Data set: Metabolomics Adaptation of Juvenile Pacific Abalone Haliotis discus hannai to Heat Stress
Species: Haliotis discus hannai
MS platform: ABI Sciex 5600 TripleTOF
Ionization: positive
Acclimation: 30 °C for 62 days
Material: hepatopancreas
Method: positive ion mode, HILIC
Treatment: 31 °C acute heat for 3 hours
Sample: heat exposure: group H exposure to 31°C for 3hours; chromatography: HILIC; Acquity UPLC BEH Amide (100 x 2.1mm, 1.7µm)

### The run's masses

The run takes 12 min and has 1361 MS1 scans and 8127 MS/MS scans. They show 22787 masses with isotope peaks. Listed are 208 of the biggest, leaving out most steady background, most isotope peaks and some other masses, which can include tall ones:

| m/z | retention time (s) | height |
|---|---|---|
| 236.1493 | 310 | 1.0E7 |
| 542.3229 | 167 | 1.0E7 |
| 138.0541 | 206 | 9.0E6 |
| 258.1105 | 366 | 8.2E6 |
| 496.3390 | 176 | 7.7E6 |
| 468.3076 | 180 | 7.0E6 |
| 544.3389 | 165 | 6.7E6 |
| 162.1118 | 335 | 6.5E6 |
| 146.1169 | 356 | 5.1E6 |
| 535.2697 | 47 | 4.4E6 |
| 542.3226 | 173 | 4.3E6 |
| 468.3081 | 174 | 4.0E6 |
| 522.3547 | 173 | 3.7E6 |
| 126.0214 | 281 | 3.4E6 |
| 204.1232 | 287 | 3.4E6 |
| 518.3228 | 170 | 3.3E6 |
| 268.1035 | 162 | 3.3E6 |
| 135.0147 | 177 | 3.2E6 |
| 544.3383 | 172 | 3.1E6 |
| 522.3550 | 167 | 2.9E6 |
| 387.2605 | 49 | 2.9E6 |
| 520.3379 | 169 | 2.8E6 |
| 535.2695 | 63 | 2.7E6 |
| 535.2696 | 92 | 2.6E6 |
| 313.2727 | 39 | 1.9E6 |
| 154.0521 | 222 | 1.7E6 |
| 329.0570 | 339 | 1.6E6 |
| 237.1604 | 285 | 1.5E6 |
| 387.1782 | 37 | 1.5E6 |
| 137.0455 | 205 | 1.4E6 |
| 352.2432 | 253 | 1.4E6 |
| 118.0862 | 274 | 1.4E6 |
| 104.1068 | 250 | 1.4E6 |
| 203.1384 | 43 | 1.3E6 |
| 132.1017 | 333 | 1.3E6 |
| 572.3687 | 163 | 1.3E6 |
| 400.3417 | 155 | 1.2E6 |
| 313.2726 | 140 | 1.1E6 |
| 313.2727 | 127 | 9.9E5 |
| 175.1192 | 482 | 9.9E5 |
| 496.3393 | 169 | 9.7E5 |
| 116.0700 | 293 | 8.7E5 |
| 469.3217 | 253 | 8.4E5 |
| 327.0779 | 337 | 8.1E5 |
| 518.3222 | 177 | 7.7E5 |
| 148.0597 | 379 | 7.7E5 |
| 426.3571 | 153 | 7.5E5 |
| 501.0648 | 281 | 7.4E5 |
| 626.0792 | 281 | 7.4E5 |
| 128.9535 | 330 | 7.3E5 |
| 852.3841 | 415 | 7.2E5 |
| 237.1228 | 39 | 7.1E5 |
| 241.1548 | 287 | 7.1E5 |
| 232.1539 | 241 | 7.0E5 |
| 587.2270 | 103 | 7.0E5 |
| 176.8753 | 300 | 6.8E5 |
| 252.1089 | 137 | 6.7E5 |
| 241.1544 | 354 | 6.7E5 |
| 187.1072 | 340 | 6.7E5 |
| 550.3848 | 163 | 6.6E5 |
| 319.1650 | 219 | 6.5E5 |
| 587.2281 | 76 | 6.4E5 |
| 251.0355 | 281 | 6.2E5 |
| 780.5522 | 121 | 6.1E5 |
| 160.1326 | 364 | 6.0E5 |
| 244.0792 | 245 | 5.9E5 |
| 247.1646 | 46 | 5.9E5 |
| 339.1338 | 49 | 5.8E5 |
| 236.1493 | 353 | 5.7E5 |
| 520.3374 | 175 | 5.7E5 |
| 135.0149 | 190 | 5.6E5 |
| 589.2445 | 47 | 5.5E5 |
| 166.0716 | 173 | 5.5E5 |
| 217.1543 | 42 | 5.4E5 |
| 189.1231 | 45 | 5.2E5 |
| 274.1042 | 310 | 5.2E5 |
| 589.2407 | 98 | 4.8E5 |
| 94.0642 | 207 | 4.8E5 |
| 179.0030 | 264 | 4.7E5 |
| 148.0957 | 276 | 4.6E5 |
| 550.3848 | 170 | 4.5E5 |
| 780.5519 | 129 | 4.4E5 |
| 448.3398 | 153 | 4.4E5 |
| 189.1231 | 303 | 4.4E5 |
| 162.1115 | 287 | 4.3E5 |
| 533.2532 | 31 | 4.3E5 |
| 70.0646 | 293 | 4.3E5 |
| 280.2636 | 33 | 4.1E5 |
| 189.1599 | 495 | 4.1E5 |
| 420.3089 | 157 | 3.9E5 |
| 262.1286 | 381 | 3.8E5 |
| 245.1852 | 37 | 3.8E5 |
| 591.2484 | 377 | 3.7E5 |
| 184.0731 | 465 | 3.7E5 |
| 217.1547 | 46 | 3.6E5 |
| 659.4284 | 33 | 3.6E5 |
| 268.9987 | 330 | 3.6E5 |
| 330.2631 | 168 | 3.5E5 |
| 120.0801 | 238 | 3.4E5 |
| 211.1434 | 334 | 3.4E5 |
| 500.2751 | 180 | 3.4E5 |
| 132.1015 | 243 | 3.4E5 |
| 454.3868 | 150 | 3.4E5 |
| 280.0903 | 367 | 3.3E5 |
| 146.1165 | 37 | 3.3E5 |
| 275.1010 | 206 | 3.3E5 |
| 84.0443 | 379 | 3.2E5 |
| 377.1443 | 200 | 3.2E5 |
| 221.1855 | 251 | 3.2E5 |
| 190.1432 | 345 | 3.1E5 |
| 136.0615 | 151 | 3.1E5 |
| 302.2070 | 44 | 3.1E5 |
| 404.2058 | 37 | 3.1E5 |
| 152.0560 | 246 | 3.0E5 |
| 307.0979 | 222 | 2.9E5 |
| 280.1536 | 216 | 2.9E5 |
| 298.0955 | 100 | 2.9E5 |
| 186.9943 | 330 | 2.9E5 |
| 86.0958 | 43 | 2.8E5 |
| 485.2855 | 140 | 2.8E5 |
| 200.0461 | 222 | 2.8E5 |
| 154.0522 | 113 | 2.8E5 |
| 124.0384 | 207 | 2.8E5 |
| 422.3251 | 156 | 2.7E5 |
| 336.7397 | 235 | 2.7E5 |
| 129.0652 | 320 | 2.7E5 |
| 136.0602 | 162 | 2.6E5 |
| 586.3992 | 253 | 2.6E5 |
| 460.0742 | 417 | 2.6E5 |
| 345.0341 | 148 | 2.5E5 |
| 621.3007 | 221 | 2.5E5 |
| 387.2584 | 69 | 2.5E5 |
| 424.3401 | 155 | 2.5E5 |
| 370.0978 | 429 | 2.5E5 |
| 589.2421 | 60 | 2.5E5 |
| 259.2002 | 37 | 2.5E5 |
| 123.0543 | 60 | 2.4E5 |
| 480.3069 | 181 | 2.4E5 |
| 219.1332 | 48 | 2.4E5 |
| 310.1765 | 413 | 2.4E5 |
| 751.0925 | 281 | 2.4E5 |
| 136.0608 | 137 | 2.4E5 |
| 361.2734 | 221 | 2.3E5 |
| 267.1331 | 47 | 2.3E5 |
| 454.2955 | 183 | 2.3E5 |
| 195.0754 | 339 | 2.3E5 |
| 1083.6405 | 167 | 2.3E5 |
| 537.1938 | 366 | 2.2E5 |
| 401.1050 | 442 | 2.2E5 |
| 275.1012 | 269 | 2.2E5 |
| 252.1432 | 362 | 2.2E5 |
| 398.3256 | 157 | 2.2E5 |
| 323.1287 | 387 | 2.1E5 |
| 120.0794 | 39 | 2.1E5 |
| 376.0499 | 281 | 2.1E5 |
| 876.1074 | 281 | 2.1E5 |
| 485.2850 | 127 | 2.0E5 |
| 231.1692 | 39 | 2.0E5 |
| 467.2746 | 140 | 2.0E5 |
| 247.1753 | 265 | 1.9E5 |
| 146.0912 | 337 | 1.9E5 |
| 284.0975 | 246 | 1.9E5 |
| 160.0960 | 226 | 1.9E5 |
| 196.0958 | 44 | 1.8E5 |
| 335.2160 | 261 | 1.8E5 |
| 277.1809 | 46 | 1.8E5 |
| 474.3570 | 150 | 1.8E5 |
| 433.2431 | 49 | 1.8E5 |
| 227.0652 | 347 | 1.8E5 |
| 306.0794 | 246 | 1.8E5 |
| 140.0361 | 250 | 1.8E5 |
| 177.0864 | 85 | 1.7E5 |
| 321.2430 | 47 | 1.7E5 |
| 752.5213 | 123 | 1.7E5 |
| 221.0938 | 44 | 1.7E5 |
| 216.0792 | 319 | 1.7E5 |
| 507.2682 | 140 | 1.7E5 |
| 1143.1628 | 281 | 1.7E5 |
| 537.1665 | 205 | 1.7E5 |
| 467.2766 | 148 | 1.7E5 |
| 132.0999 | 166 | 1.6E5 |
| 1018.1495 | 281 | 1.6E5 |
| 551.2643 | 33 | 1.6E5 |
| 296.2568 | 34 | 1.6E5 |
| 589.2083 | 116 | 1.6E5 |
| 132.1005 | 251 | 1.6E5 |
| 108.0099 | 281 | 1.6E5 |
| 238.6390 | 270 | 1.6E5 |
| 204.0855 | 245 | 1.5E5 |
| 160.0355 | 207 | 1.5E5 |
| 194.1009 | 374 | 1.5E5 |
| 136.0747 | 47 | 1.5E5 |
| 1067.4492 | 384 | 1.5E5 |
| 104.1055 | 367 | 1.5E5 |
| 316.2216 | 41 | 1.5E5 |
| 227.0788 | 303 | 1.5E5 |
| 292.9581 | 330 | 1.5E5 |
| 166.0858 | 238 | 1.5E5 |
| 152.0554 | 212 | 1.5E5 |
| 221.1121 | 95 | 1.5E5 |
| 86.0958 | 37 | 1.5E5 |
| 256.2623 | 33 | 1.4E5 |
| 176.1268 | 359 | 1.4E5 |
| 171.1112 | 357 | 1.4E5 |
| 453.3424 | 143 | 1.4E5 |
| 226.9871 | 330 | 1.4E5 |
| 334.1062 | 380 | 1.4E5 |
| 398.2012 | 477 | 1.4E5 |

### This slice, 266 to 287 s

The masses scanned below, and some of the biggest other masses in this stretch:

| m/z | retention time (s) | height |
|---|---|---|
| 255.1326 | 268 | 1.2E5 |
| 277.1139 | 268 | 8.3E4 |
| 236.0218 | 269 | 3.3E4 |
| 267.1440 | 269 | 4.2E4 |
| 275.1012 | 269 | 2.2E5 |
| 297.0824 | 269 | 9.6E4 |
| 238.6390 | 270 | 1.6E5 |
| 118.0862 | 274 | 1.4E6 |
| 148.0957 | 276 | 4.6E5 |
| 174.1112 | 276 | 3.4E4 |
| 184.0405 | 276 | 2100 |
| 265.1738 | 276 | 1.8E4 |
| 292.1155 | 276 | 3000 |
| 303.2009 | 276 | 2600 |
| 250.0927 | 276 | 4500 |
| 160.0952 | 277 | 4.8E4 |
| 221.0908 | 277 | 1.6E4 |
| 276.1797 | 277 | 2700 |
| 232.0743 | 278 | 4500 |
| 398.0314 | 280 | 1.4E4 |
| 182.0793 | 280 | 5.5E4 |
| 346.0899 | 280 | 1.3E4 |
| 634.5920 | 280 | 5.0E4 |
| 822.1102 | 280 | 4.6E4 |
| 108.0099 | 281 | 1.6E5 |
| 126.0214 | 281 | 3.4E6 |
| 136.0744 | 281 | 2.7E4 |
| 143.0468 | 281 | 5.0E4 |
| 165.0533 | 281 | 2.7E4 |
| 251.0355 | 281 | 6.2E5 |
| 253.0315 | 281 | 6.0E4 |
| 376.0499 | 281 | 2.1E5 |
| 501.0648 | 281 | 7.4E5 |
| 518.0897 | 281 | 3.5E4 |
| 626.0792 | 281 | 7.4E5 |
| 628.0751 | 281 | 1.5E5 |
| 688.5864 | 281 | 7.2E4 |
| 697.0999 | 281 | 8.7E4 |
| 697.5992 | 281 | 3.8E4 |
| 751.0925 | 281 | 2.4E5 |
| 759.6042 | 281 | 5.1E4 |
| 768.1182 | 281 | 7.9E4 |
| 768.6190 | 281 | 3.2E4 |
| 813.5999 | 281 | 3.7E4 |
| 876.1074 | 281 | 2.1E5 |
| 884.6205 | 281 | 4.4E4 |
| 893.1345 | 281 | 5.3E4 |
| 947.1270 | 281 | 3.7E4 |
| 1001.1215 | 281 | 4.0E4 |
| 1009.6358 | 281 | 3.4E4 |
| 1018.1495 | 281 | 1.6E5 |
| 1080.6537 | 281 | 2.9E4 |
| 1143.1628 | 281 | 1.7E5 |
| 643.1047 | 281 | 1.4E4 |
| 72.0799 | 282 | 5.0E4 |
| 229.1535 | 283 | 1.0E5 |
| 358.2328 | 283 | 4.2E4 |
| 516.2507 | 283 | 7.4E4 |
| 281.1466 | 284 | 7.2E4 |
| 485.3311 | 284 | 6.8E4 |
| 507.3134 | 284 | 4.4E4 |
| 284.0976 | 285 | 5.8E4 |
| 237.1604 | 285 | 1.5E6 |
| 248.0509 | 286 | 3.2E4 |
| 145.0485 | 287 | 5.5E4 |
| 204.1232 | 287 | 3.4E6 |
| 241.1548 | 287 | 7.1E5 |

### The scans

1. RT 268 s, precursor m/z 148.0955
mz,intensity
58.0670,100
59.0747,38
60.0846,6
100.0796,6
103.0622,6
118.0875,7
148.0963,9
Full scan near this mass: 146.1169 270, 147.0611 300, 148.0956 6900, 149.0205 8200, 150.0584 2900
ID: Composition C6H14NO3+; not identified further.
Possible structures for C6H14NO3 [M]+ (probability):
- Serine betaine, C[N+](C)(C)C(CO)C(=O)O, p=16%
- C[N+](C)(C)CC(=O)OCO (in silico), p=4%
- not listed, p=80%
Peak formulas, by exact mass:
- m/z 58.0670 C3H8N+
- m/z 118.0875 C5H12NO2+
- m/z 148.0963 C6H14NO3+ (precursor)

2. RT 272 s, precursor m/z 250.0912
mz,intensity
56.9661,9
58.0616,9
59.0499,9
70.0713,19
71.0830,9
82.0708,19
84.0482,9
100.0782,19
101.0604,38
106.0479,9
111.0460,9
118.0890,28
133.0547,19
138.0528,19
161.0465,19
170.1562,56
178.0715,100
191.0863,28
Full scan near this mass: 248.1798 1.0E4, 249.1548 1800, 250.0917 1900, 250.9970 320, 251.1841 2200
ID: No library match. Formula candidates: C10H20NO2S2+ 0.14. Fragments with one fitting formula: 59.0499 C3H7O+.

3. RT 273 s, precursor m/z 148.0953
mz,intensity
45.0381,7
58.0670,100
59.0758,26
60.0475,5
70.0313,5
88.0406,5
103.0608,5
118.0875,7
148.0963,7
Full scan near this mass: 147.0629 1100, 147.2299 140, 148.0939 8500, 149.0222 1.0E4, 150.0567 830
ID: Composition C6H14NO3+; not identified further.
Possible structures for C6H14NO3 [M]+ (probability):
- Serine betaine, C[N+](C)(C)C(CO)C(=O)O, p=16%
- C[N+](C)(C)CC(=O)OCO (in silico), p=4%
- not listed, p=80%
Peak formulas, by exact mass:
- m/z 58.0670 C3H8N+
- m/z 88.0406 C3H6NO2+
- m/z 118.0875 C5H12NO2+
- m/z 148.0963 C6H14NO3+ (precursor)

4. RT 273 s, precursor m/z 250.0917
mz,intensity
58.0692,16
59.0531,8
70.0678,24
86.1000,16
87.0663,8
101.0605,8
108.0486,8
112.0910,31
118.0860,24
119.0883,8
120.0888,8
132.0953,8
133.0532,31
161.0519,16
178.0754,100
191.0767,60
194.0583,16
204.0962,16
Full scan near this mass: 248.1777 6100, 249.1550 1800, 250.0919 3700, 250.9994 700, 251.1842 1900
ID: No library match. No confident formula. Fragments with one fitting formula: 118.0860 C5H12NO2+.

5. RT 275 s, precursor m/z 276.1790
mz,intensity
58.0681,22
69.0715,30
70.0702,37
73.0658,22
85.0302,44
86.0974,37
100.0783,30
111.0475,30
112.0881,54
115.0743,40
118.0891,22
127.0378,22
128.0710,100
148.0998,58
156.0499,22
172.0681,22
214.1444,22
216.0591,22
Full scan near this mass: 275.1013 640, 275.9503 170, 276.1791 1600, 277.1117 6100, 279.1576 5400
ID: [M+H]+ of CAR 6:0;O, C13H25NO5 (rule-based lipid annotation). The places of the oxygens and of any double bond are not determined.
Peak formulas, by exact mass:
- m/z 69.0715 C5H9+
- m/z 73.0658 C4H9O+
- m/z 85.0302 C4H5O2+
- m/z 86.0974 C5H12N+
- m/z 128.0710 C6H10NO2+
- m/z 214.1444 C11H20NO3+

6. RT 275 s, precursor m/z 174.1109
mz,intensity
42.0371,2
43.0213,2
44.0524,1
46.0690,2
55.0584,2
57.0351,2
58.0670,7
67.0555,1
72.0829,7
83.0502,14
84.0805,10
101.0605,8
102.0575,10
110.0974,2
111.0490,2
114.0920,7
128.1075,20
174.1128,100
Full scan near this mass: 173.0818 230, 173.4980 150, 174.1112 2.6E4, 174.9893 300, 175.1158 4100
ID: Ion C8H16NO3+, likely [M+H]+ of C8H15NO3; structure open.
Possible structures for C8H15NO3 [M+H]+ (probability):
- 5-[(dimethylamino)methyl]oxolane-2-carboxylic acid, CN(C)CC1CCC(C(=O)O)O1, p=44%
- 2-(dimethylamino)-2-(oxolan-2-yl)acetic acid, CN(C)C(C(=O)O)C1CCCO1, p=5%
- not listed, p=51%
Peak formulas, by exact mass:
- m/z 57.0351 C3H5O+
- m/z 58.0670 C3H8N+
- m/z 67.0555 C5H7+
- m/z 72.0829 C4H10N+
- m/z 83.0502 C5H7O+
- m/z 84.0805 C5H10N+
- m/z 101.0605 C5H9O2+
- m/z 110.0974 C7H12N+
- m/z 114.0920 C6H12NO+
- m/z 128.1075 C7H14NO+
- m/z 174.1128 C8H16NO3+ (precursor)

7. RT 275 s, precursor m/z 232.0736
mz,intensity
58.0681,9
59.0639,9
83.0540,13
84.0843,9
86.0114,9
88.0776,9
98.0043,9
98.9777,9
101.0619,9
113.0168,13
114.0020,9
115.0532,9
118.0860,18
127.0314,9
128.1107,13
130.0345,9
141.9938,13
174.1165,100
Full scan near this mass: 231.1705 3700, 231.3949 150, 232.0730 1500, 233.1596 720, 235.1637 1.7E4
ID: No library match. No confident formula. Fragments with one fitting formula: 118.0860 C5H12NO2+, 101.0619 C5H9O2+, 88.0776 C4H10NO+.

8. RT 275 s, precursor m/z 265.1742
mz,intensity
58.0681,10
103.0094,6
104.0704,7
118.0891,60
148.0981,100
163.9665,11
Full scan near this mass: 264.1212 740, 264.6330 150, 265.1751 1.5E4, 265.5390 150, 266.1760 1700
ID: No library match. No confident formula. Fragments with one fitting formula: 104.0704 C4H10NO2+.

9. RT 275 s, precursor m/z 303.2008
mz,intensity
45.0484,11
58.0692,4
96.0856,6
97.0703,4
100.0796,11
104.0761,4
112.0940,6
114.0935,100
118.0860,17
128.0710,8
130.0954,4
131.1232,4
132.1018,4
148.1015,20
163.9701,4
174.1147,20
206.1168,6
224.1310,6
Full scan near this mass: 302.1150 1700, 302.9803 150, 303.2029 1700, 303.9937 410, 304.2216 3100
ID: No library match. Formula candidates: C13H27N4O4+ 0.24. Fragments with one fitting formula: 118.0860 C5H12NO2+.

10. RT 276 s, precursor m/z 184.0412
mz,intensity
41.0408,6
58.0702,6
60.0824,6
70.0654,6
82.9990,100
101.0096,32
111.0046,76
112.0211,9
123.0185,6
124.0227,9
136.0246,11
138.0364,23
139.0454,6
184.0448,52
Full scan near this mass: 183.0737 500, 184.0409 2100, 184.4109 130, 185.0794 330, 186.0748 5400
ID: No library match. No confident formula. Neutral losses: CH2O2 to 138.0364. Fragments with one fitting formula: 70.0654 C4H8N+.

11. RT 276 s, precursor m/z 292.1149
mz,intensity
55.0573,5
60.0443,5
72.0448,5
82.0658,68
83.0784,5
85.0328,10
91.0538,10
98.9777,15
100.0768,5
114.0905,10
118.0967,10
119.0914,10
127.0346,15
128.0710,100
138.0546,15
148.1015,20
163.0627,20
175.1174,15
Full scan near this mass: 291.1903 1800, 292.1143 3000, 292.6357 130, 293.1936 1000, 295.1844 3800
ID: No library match. No confident formula. Fragments with one fitting formula: 72.0448 C3H6NO+, 60.0443 C2H6NO+.

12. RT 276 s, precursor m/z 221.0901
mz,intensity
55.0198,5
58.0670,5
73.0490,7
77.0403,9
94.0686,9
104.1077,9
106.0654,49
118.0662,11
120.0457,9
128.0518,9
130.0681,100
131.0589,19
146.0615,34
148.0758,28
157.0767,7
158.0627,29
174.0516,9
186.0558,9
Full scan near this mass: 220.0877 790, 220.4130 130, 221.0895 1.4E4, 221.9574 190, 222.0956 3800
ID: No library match. No confident formula. Neutral losses: C2H5NO2 to 146.0615.

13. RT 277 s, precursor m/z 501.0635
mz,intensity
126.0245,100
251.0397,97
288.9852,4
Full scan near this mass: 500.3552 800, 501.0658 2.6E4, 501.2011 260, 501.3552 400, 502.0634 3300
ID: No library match. Formula candidates: C15H23N2O13P2+ 0.11.

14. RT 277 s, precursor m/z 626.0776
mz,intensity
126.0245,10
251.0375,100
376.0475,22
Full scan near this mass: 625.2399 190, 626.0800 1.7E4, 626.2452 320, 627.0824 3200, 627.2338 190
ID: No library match. Formula candidates: C32H21NO11P+ 0.21.

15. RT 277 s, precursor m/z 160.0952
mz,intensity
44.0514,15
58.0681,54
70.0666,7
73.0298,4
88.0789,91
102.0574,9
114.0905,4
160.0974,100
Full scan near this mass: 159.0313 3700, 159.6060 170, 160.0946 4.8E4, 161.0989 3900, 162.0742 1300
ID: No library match. No confident formula.

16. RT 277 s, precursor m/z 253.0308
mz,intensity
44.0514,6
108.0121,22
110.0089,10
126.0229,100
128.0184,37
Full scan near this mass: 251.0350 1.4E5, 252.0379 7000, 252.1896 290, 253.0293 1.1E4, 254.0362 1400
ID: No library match. Formula candidates: C7H13N2O4S2+ 0.31. Fragments with one fitting formula: 44.0514 C2H6N+.

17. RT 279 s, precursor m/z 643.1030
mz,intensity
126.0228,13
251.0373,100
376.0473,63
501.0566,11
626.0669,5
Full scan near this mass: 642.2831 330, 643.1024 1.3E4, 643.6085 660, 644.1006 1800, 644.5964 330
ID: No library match. Formula candidates: C26H28O17P+ 0.40; C20H29N4O16P2+ 0.26.

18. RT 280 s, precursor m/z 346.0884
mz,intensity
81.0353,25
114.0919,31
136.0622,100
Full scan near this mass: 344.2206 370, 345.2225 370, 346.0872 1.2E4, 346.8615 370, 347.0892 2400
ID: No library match. Formula candidates: C15H17NNaO7+ 0.42. Fragments with one fitting formula: 81.0353 C5H5O+.

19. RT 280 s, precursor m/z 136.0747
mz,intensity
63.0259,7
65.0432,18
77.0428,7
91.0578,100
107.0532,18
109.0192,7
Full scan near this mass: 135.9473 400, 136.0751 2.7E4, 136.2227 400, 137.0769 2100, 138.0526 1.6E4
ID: Composition C8H10NO+; not identified further. Possibly formed in the source. Some main peaks are unassigned, so the spectrum may be mixed.

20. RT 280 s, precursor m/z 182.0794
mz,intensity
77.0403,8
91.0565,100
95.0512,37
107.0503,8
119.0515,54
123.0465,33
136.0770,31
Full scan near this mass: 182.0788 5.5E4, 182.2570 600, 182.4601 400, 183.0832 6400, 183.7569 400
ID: Neutral formula C9H11NO3 ([M+H]+); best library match Tyrosine, SMILES NC(Cc1ccc(O)cc1)C(=O)O.
Peak formulas, by exact mass:
- m/z 77.0403 C6H5+ phenyl
- m/z 91.0565 C7H7+ benzyl/tropylium
- m/z 95.0512 C6H7O+ (*c1ccc(O)cc1)
- m/z 107.0503 C7H7O+ hydroxybenzyl
- m/z 119.0515 C8H7O+
- m/z 123.0465 C7H7O2+
- m/z 136.0770 C8H10NO+ tyrosine immonium

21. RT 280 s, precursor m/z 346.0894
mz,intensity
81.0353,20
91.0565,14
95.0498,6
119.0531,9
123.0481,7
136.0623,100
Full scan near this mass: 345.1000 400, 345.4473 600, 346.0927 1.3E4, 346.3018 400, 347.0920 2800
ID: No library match. Formula candidates: C12H21NNaO7S+ 0.18. Fragments with one fitting formula: 81.0353 C5H5O+.

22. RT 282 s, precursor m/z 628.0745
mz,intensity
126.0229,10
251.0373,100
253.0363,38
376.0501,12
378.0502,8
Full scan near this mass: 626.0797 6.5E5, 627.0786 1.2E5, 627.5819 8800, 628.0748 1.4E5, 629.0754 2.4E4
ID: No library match. Formula candidates: C17H27NO22P+ 0.09.

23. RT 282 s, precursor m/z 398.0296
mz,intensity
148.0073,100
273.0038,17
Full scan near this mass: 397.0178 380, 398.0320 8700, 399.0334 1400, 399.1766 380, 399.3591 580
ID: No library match. Formula candidates: C17H13NNaO7S+ 0.27.

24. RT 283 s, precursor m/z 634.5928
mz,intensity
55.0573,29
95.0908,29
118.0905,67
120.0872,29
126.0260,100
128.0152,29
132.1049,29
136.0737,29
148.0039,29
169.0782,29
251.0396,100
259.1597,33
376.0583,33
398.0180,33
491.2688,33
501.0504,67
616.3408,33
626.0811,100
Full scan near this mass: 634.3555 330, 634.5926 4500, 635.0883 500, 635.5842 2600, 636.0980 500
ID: Likely multiply charged ion. This ion alone may not settle the call.

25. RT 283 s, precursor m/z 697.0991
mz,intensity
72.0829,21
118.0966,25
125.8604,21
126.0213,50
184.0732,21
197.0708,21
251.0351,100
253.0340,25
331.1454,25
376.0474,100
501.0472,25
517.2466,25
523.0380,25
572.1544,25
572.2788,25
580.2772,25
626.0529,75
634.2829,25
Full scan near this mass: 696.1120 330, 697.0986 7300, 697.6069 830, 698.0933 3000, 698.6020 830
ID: Likely multiply charged ion. This ion alone may not settle the call.

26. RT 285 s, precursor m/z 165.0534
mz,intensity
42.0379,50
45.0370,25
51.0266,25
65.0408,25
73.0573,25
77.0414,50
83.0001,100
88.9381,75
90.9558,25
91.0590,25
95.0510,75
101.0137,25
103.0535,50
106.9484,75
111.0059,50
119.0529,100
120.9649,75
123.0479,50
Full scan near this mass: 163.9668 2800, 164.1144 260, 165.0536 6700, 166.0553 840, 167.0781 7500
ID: Tentative composition C9H9O3+. Some main peaks are unassigned, so the spectrum may be mixed.

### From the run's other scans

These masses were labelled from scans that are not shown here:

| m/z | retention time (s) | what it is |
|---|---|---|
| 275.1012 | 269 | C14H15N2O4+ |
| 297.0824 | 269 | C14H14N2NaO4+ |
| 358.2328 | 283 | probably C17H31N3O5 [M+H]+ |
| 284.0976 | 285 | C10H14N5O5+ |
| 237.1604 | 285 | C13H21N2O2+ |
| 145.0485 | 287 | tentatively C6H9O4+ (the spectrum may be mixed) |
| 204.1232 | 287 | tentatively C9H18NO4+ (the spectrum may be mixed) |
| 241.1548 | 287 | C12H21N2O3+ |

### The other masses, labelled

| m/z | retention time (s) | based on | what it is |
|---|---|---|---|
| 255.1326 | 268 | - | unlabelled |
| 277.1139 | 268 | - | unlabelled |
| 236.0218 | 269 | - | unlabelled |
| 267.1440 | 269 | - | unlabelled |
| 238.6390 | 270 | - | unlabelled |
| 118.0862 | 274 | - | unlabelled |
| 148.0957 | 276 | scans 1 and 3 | C6H14NO3+ |
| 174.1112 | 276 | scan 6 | probably C8H15NO3 [M+H]+ |
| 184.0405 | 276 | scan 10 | unlabelled |
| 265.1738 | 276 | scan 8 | unlabelled |
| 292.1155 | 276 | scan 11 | unlabelled |
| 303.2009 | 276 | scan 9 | unlabelled |
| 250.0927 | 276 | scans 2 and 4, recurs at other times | unlabelled (perhaps background, or a peak's tail) |
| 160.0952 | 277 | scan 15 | unlabelled |
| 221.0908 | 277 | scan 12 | unlabelled |
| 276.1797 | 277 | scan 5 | CAR 6:0;O, C13H25NO5 [M+H]+ |
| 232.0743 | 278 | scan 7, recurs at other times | unlabelled (perhaps background, or a peak's tail) |
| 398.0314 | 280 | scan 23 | unlabelled |
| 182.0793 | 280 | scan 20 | putatively Tyrosine, C9H11NO3 [M+H]+ |
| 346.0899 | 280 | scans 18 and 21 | unlabelled |
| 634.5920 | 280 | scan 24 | probably a multiply charged ion |
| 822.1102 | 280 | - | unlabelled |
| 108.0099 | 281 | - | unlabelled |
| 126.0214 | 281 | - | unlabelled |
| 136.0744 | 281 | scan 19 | probably C8H10NO+ (the spectrum may be mixed) |
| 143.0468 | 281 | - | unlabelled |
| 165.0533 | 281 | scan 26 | tentatively C9H9O3+ (the spectrum may be mixed) |
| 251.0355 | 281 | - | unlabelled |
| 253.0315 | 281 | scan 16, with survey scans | probably an isotope peak of 251.0355 |
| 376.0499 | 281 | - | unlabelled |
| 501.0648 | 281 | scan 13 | unlabelled |
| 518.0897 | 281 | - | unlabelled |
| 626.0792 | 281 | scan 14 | unlabelled |
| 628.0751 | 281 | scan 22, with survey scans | probably an isotope peak of 626.0792 |
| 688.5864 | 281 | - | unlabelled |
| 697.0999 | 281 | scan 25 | probably a multiply charged ion |
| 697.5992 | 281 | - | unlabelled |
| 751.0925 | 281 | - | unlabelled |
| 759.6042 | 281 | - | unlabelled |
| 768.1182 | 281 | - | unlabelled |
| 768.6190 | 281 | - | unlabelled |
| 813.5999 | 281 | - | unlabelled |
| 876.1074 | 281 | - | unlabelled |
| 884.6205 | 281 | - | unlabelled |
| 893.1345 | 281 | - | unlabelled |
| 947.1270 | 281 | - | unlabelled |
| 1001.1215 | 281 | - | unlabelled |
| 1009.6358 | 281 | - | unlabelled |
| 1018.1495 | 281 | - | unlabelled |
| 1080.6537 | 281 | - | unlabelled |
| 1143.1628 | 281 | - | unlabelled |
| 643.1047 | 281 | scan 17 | unlabelled |
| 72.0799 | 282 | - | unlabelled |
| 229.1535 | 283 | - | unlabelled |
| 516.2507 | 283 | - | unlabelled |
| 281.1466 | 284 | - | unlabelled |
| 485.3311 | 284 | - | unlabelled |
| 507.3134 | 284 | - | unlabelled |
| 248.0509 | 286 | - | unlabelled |